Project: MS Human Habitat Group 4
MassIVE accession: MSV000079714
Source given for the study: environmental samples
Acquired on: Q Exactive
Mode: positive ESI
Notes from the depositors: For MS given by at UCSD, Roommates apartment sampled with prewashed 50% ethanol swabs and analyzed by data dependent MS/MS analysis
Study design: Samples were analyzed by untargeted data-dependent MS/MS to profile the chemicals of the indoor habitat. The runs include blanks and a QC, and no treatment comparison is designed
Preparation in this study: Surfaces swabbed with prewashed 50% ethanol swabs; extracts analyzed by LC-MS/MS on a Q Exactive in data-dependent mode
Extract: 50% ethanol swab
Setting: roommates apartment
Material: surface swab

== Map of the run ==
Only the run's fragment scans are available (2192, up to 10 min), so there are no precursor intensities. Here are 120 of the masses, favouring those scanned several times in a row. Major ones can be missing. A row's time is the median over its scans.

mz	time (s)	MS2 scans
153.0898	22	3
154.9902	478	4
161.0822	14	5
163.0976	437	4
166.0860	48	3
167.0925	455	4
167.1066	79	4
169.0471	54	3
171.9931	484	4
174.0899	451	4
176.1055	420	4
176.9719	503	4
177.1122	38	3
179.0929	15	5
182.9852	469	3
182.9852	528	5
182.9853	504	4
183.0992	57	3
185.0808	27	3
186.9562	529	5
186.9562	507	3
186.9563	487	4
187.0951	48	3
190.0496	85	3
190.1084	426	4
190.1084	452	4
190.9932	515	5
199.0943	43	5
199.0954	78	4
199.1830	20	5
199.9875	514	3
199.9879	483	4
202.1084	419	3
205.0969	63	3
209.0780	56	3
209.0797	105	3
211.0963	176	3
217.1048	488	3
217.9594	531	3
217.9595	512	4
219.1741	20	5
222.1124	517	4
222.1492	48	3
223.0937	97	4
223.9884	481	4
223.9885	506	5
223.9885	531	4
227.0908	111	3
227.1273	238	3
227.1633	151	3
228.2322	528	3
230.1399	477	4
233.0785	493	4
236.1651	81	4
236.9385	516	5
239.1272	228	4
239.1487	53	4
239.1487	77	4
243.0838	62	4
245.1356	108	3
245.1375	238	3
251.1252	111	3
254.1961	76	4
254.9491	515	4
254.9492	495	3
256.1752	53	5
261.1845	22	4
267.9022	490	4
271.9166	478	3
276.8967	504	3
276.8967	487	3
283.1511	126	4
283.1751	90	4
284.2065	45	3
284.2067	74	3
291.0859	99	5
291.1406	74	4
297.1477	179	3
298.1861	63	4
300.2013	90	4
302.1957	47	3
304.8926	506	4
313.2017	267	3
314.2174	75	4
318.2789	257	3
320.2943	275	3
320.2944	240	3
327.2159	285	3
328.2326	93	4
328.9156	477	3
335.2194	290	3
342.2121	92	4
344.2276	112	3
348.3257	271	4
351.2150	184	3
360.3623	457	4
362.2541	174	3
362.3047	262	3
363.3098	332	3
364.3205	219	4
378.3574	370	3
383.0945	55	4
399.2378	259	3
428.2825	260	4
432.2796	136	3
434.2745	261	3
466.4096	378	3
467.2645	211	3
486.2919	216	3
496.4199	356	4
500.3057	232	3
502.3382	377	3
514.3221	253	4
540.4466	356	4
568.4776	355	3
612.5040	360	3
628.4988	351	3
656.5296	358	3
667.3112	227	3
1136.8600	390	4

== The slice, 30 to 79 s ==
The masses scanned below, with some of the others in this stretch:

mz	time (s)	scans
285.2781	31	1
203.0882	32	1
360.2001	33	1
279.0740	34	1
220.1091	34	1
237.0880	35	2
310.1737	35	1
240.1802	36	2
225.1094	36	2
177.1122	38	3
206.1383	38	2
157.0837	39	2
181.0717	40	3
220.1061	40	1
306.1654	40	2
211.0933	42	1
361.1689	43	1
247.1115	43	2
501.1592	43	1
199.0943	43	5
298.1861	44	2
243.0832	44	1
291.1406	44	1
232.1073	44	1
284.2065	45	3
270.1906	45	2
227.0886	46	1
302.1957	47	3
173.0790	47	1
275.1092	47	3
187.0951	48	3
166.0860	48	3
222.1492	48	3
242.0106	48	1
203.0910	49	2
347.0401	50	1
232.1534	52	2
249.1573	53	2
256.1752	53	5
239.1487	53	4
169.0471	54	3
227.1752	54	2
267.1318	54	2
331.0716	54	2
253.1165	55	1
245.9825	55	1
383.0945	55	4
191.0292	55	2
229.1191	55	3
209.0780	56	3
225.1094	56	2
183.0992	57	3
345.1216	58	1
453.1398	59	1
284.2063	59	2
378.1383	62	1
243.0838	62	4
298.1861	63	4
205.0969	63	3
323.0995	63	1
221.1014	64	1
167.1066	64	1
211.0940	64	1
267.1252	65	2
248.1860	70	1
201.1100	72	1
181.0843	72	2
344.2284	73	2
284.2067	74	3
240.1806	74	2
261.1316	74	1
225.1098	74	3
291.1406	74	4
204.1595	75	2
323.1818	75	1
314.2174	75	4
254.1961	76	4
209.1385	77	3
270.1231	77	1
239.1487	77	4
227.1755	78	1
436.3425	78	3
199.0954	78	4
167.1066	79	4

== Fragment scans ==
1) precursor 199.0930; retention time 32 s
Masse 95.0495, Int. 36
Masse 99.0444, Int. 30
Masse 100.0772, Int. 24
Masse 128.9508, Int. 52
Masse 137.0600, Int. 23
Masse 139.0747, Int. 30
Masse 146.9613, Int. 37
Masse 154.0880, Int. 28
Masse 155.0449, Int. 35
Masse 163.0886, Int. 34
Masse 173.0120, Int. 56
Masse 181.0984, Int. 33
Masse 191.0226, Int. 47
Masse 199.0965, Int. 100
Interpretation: Fragments with one fitting formula: 155.0449 C6H7N2O3+.

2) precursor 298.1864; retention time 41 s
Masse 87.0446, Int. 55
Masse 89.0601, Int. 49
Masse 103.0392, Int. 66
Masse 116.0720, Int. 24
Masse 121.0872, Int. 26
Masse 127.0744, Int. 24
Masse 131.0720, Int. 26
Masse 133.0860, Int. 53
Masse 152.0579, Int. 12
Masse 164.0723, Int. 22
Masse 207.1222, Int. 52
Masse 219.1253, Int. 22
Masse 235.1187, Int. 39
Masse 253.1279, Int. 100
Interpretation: Ion formula probably C12H28NO7+.
Peaks: 87.0446: C4H7O2+; 89.0601: C4H9O2+; 103.0392: C4H7O3+; 207.1222: C9H19O5+; 235.1187: C10H19O6+; 253.1279: C10H21O7+

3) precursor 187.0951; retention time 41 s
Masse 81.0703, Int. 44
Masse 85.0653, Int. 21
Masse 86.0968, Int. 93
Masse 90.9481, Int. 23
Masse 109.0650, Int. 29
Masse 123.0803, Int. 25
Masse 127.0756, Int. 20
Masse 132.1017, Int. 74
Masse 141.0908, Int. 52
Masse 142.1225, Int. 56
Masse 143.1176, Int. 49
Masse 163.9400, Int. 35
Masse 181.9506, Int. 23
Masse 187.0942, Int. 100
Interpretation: Losses from the precursor: CH2O2 to 141.0908, CH2O2 + H2O to 123.0803. Fragments with one fitting formula: 127.0756 C7H11O2+, 123.0803 C8H11O+, 109.0650 C7H9O+, 85.0653 C5H9O+, 81.0703 C6H9+.

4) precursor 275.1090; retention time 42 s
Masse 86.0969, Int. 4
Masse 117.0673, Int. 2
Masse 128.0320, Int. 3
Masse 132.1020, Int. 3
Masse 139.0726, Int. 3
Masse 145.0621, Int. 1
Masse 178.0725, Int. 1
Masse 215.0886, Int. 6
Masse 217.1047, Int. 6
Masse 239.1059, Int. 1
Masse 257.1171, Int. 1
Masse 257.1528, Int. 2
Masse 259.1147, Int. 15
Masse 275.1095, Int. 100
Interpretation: Losses from the precursor: C2H4O2 to 215.0886.

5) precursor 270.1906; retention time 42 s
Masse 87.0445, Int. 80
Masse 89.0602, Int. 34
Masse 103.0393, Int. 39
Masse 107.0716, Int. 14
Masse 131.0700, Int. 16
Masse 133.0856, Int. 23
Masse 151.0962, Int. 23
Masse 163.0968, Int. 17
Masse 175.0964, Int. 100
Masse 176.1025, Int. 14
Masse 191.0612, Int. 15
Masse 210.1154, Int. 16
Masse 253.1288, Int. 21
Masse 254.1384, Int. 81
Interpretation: Ion C11H28NO6+, likely [M+NH4]+ of C11H24O6; structure open.
Peaks: 87.0445: C4H7O2+; 89.0602: C4H9O2+; 103.0393: C4H7O3+; 131.0700: C6H11O3+; 151.0962: C6H15O4+; 175.0964: C8H15O4+

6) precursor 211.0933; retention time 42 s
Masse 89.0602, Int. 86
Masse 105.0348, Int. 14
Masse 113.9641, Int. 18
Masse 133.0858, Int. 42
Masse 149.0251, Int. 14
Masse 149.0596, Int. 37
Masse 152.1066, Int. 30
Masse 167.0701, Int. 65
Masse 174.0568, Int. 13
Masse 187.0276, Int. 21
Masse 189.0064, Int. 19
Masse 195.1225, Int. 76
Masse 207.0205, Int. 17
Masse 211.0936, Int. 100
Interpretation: Ion formula probably C9H16NaO4+. This ion alone may not settle the call.

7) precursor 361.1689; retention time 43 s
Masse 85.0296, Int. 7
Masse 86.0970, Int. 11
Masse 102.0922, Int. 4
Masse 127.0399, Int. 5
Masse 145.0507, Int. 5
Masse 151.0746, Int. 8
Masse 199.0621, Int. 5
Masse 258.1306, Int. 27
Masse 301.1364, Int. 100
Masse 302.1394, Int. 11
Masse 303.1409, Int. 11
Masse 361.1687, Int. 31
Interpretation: Fragments with one fitting formula: 86.0970 C5H12N+. Tentative formulas, best first: C18H25N4O2S+ 0.35.

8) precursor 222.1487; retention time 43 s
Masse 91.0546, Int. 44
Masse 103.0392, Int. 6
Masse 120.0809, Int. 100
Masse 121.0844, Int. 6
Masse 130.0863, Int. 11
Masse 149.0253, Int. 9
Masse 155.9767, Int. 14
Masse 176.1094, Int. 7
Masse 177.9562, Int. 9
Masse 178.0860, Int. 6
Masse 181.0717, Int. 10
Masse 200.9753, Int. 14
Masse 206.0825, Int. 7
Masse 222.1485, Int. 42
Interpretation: Ion formula probably C13H20NO2+. This scan alone may not settle the call.
Peaks: 91.0546: C7H7+; 120.0809: C8H10N+; 130.0863: C6H12NO2+; 178.0860: C10H12NO2+; 222.1485: C13H20NO2+ (precursor)

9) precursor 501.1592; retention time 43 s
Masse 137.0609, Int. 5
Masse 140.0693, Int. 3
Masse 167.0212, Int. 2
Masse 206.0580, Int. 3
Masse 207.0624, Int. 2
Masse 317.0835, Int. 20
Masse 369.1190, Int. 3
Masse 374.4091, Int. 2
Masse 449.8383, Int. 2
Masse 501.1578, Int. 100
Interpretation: Tentatively COc1cc(OC)c(OC2OC(COC3OCC(O)(CO)C3O)C(O)C(O)C2O)c(OC)c1 or a related isomer (C20H30O13, [M+Na]+). Class: Organooxygen compounds.
Peaks: 206.0580: C11H10O4+•; 207.0624: C9H12NaO4+; 317.0835: C11H18NaO9+; 369.1190: C17H21O9+; 501.1578: C20H30NaO13+ (precursor)

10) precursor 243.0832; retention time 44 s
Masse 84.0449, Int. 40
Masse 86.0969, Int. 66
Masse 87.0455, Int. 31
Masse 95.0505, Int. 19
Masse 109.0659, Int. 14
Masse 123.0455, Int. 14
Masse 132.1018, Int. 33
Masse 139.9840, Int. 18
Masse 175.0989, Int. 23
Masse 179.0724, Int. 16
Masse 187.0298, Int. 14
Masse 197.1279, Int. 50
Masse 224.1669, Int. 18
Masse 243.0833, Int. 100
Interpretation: No annotation.

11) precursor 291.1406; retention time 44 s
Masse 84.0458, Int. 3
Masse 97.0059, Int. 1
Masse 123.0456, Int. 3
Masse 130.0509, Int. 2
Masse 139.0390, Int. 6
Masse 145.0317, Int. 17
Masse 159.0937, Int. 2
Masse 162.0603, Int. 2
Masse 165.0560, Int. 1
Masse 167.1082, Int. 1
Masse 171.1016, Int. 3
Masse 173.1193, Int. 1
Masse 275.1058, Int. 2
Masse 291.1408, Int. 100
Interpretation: Ion formula probably C11H24NaO7+. This ion alone may not settle the call.

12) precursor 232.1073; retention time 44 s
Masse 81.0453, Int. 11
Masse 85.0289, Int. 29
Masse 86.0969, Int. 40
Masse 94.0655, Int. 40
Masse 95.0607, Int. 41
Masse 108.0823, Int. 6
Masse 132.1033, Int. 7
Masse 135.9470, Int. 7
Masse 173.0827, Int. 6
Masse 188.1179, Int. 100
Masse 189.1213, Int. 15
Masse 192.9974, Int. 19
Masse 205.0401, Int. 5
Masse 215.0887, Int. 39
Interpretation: Ion formula probably C12H14N3O2+. This spectrum alone may not be enough to confirm it.
Peaks: 81.0453: C4H5N2+; 85.0289: C4H5O2+; 94.0655: C6H8N+; 95.0607: C5H7N2+; 188.1179: C11H14N3+

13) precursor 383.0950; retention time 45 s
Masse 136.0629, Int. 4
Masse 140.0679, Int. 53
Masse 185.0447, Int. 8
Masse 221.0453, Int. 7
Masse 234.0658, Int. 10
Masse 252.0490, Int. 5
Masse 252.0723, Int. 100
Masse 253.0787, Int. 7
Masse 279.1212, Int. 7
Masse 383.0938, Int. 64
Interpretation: Ion formula probably C15H20NaO10+. Some main peaks are unassigned, so the spectrum may be mixed.

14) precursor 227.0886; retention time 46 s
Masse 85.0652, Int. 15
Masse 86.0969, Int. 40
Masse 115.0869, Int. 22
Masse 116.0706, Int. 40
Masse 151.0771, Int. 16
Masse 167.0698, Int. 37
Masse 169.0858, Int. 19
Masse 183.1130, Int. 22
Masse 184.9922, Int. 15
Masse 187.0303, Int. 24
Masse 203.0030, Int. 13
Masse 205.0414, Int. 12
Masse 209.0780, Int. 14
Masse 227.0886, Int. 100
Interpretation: Losses from the precursor: H2O to 209.0780. Fragments with one fitting formula: 116.0706 C5H10NO2+, 85.0652 C5H9O+.

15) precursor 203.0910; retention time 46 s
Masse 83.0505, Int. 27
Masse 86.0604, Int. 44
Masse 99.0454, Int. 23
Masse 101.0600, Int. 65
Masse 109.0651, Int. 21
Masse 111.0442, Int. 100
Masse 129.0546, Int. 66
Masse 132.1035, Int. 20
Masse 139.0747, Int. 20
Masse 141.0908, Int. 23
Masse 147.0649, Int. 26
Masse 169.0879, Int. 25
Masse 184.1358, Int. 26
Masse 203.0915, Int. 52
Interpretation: Losses from the precursor: CH2O2 + H2O to 139.0747. Fragments with one fitting formula: 129.0546 C6H9O3+, 111.0442 C6H7O2+, 109.0651 C7H9O+, 101.0600 C5H9O2+, 86.0604 C4H8NO+.

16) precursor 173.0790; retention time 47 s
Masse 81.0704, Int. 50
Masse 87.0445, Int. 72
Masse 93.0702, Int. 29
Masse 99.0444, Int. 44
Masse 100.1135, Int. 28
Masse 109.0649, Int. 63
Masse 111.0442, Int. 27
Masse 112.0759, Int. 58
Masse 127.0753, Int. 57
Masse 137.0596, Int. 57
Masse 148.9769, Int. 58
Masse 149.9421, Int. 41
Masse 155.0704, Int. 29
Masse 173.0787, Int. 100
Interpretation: Ion formula probably C6H14NaO4+. This spectrum alone may not be enough to confirm it.

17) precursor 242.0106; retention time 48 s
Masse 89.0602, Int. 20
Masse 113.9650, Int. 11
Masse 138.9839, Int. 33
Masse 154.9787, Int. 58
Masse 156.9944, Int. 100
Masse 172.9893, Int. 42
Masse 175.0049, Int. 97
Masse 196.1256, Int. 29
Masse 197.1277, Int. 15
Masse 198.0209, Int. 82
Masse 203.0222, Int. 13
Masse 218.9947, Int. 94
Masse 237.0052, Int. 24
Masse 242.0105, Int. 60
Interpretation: Likely iron adduct ion: FeC8H12NO4+.

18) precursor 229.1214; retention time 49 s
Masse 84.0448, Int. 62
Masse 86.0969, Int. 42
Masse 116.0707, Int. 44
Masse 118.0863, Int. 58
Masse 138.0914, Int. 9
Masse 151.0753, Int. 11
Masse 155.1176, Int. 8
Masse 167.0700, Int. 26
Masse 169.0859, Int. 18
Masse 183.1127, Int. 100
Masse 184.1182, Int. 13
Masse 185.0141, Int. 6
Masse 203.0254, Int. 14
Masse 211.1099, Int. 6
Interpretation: Losses from the precursor: C6H6 to 151.0753. Fragments with one fitting formula: 86.0969 C5H12N+. Possible markers: 86.0969 (leucine or isoleucine immonium).

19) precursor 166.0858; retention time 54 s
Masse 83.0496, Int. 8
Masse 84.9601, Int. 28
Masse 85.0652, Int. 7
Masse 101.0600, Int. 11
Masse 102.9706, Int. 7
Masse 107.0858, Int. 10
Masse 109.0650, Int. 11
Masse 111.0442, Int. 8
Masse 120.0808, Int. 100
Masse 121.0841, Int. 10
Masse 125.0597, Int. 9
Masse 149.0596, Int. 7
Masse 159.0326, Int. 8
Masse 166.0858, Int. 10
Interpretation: Ion C9H12NO2+, likely [M+H]+ of C9H11NO2; structure open.
Peaks: 83.0496: C5H7O+; 85.0652: C5H9O+; 101.0600: C5H9O2+; 107.0858: C8H11+; 109.0650: C7H9O+; 111.0442: C6H7O2+; 120.0808: C8H10N+; 125.0597: C7H9O2+; 149.0596: C9H9O2+; 166.0858: C9H12NO2+ (precursor)
Possible structures (probability): Cinnamic acid, O=C(O)C=Cc1ccccc1 as [M+NH4]+ 9%; Phenylalanine, NC(Cc1ccccc1)C(=O)O as [M+H]+ 7%; not listed 84%

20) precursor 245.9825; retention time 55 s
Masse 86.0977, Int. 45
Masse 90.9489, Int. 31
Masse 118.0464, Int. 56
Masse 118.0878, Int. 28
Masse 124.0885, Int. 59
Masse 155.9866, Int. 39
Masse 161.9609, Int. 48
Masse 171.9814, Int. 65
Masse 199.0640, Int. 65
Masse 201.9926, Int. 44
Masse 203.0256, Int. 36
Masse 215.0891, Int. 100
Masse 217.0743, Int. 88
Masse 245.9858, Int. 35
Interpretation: Losses from the precursor: CO2 to 201.9926, C2H2O3 to 171.9814.

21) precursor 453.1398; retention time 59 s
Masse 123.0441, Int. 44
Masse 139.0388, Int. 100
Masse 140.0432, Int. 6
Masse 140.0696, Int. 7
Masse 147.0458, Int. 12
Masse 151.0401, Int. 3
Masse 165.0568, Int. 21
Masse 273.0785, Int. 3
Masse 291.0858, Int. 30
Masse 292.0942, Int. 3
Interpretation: Putatively Catechin 3-O-glucose (C21H24O11, [M+H]+): OCC1OC(OC2Cc3c(O)cc(O)cc3OC2c2ccc(O)c(O)c2)C(O)C(O)C1O Isomers are not excluded.
Peaks: 123.0441: C7H7O2+; 139.0388: C7H7O3+; 151.0401: C8H7O3+; 291.0858: C15H15O6+

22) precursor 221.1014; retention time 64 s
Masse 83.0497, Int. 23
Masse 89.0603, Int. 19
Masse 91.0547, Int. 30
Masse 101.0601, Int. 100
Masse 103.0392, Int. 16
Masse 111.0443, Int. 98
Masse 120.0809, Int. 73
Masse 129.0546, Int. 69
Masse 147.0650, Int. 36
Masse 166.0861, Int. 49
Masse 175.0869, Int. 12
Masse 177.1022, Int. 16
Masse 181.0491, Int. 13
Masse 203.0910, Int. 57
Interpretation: Losses from the precursor: H2O to 203.0910, C5H8O4 to 89.0603. Fragments with one fitting formula: 129.0546 C6H9O3+, 103.0392 C4H7O3+, 101.0601 C5H9O2+, 91.0547 C7H7+, 89.0603 C4H9O2+, 83.0497 C5H7O+. Possible markers: 91.0547 (benzyl or tropylium), 89.0603 (polyethylene glycol unit).

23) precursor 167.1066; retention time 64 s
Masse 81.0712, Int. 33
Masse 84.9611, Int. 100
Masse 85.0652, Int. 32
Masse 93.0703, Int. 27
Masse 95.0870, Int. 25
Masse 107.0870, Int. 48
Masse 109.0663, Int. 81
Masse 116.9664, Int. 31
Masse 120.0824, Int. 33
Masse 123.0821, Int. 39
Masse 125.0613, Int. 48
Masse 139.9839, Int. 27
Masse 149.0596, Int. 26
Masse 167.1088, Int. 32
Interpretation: Fragments with one fitting formula: 93.0703 C7H9+, 85.0652 C5H9O+.

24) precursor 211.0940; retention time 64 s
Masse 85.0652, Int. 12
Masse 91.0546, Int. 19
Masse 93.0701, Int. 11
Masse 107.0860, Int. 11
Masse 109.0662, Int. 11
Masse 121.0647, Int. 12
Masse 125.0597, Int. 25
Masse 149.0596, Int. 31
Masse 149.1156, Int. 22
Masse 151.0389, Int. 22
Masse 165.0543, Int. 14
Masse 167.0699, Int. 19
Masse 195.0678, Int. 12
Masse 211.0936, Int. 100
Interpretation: Ion formula probably C9H16NaO4+.

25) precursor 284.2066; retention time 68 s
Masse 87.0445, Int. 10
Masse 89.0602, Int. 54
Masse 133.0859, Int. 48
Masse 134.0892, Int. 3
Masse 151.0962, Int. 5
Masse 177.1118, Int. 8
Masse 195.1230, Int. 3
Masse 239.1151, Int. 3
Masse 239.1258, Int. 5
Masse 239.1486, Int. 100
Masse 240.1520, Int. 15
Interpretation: [M+NH4]+ of C12H26O6; best candidate, uncertain: 3,6,9,12,15-Pentaoxaheptadecan-1-ol, CCOCCOCCOCCOCCOCCO.
Peaks: 87.0445: C4H7O2+; 89.0602: C4H9O2+; 151.0962: C6H15O4+; 239.1486: C10H23O6+
Possible structures for C12H26O6 [M+NH4]+ (probability): 3,6,9,12,15-Pentaoxaheptadecan-1-ol, CCOCCOCCOCCOCCOCCO 54%; not listed 46%

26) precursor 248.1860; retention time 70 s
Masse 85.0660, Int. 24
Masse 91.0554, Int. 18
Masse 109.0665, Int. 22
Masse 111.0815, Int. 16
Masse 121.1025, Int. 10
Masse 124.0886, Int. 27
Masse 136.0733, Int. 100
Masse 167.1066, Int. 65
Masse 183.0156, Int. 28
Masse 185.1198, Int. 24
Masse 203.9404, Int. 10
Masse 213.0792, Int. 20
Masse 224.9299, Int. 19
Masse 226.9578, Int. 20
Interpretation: Ion formula probably C12H26NO4+.
Peaks: 111.0815: C7H11O+; 167.1066: C10H15O2+

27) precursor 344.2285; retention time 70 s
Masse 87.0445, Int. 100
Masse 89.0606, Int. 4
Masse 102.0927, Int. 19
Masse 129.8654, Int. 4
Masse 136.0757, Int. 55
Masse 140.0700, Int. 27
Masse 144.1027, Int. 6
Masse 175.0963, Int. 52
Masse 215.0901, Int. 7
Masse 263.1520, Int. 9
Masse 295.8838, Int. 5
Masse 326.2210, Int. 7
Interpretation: Ion formula probably C14H34NO8+. This scan alone may not settle the call.
Peaks: 87.0445: C4H7O2+; 89.0606: C4H9O2+; 175.0963: C8H15O4+

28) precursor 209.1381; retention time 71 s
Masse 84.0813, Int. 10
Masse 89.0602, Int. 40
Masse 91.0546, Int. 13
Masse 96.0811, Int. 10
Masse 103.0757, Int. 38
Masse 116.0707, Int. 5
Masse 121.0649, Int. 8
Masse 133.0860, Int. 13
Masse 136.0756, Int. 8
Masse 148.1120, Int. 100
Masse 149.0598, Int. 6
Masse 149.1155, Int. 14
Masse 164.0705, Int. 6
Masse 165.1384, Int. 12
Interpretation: Ion C9H21O5+, likely [M+H]+ of C9H20O5; structure open. Some main peaks are unassigned, so the spectrum may be mixed.

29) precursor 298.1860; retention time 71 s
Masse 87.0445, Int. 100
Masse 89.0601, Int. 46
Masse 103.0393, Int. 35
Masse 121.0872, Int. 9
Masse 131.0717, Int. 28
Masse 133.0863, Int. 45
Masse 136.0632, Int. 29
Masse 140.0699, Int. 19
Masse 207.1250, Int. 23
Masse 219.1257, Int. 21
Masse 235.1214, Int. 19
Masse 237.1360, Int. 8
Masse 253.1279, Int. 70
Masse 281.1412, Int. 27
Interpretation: Ion formula probably C12H28NO7+.
Peaks: 87.0445: C4H7O2+; 89.0601: C4H9O2+; 103.0393: C4H7O3+; 207.1250: C12H17NO2+•; 253.1279: C10H21O7+

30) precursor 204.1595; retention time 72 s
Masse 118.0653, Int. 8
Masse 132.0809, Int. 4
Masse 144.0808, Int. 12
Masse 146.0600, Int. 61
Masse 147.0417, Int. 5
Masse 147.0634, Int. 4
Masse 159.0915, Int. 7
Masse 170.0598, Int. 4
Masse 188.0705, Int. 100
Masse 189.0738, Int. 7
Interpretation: Not annotated.

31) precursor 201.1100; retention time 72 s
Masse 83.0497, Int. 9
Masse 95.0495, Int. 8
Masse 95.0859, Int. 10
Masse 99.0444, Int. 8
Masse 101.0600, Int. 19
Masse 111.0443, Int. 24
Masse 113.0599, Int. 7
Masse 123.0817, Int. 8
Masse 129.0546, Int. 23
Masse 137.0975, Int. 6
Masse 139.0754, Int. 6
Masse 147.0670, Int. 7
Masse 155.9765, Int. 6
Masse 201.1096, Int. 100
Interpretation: Ion formula probably C6H13N6O2+. This ion alone may not settle the call.

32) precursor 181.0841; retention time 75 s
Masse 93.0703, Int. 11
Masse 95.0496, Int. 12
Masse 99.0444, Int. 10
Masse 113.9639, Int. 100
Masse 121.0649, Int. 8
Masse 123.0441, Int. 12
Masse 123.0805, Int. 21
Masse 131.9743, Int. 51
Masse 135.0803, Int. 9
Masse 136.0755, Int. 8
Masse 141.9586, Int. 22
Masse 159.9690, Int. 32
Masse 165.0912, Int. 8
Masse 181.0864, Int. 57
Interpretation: Fragments with one fitting formula: 135.0803 C9H11O+, 123.0805 C8H11O+, 123.0441 C7H7O2+, 121.0649 C8H9O+, 99.0444 C5H7O2+.

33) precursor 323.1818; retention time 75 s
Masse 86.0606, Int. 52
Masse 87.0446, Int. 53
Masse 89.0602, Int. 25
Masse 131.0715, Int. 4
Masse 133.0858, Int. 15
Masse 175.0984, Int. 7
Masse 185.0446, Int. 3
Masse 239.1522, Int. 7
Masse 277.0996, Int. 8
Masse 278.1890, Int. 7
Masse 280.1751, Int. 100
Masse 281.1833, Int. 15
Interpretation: Fragments with one fitting formula: 89.0602 C4H9O2+, 87.0446 C4H7O2+, 86.0606 C4H8NO+. Possible markers: 89.0602 (polyethylene glycol unit). Tentative formulas, best first: C13H27N2O7+ 0.08.

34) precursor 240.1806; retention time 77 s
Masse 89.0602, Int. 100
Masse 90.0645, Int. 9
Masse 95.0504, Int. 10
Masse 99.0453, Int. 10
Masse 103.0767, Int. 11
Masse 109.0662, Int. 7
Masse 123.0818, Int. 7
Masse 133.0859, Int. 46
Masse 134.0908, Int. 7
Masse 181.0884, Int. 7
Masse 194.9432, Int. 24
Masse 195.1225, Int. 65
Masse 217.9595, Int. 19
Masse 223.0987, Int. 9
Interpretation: Ion C10H26NO5+, likely [M+NH4]+ of C10H22O5; structure open. Class: Organooxygen compounds.
Peaks: 89.0602: C4H9O2+; 195.1225: C8H19O5+
Possible structures for C10H22O5 [M+NH4]+ (probability): 3,6,9,12-Tetraoxatetradecan-1-ol, CCOCCOCCOCCOCCO 27%; not listed 73%

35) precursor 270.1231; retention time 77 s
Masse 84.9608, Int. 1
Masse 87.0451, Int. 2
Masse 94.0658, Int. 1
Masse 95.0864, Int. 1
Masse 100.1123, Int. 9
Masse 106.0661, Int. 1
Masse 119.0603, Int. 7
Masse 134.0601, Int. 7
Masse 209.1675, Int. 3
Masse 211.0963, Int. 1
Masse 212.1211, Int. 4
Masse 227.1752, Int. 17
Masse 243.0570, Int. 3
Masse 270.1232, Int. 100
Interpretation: Fragments with one fitting formula: 119.0603 C7H7N2+, 100.1123 C6H14N+, 94.0658 C6H8N+.

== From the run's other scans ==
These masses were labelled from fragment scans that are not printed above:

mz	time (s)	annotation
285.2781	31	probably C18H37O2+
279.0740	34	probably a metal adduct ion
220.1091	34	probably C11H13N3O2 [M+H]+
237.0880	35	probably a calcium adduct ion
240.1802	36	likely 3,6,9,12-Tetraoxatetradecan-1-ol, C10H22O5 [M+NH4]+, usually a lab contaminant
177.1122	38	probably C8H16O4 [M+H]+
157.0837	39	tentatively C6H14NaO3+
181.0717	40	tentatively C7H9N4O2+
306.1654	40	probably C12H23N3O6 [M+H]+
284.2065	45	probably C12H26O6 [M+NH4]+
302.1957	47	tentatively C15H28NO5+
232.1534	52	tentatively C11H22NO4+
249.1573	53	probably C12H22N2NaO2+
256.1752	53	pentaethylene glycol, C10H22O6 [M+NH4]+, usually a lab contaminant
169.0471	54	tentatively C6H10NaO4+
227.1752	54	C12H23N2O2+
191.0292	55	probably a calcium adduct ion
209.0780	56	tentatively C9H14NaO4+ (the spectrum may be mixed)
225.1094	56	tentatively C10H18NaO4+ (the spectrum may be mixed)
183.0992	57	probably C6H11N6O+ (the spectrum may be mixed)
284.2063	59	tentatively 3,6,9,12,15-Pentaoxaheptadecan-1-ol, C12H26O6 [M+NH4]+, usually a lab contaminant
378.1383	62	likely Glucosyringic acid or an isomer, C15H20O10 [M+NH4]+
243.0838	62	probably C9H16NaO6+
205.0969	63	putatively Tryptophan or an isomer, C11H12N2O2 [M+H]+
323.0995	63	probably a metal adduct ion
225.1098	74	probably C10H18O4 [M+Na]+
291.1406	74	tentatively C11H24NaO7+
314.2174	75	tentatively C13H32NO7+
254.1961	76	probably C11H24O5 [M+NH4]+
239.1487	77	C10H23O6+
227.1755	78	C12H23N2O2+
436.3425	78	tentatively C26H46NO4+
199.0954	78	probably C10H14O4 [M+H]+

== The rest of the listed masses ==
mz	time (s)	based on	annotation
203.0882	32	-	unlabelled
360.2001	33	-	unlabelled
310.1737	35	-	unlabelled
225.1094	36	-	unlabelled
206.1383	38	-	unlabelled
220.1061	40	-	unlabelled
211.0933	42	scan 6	tentatively C9H16NaO4+
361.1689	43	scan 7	unlabelled
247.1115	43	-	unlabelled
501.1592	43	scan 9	tentatively COc1cc(OC)c(OC2OC(COC3OCC(O)(CO)C3O)C(O)C(O)C2O)c(OC)c1 or an isomer, C20H30O13 [M+Na]+
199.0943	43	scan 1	unlabelled
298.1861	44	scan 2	tentatively C12H28NO7+
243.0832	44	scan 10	unlabelled
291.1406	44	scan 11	tentatively C11H24NaO7+
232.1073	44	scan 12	tentatively C12H14N3O2+
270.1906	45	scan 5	probably C11H24O6 [M+NH4]+
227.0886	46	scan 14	unlabelled
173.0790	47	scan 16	tentatively C6H14NaO4+
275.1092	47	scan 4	unlabelled
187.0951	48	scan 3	unlabelled
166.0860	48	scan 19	probably C9H11NO2 [M+H]+
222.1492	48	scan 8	tentatively C13H20NO2+
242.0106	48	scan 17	probably an iron adduct ion
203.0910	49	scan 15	unlabelled
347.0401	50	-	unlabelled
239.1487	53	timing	probably [M+H]+ of the molecule that gives 256.1752 (pentaethylene glycol), usually a lab contaminant
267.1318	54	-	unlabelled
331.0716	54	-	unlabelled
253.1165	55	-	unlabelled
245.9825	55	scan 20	unlabelled
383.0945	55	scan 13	tentatively C15H20NaO10+ (the spectrum may be mixed)
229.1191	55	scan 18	unlabelled
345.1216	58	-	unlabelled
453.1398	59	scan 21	putatively Catechin 3-O-glucose or an isomer, C21H24O11 [M+H]+
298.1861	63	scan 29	tentatively C12H28NO7+
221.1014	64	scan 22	unlabelled
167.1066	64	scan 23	unlabelled
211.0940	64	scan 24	tentatively C9H16NaO4+
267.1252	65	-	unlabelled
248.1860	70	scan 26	tentatively C12H26NO4+
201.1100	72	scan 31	tentatively C6H13N6O2+
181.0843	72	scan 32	unlabelled
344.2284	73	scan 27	tentatively C14H34NO8+
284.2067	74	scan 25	tentatively 3,6,9,12,15-Pentaoxaheptadecan-1-ol, C12H26O6 [M+NH4]+, usually a lab contaminant
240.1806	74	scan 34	probably C10H22O5 [M+NH4]+
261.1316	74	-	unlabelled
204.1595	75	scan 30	unlabelled
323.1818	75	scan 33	unlabelled
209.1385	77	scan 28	probably C9H20O5 [M+H]+ (the spectrum may be mixed)
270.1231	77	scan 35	unlabelled
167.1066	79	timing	probably [M+H-2H2O]+ of the molecule that gives 225.1098 (C10H18O4)

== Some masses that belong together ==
- At 53 s, 2 masses probably come from one molecule, pentaethylene glycol (C10H22O6), usually a lab contaminant: 256.1752 [M+NH4]+ and 239.1487 [M+H]+.
- At 74 s, 2 masses probably come from one molecule, C10H18O4: 225.1098 [M+Na]+ and 167.1066 [M+H-2H2O]+.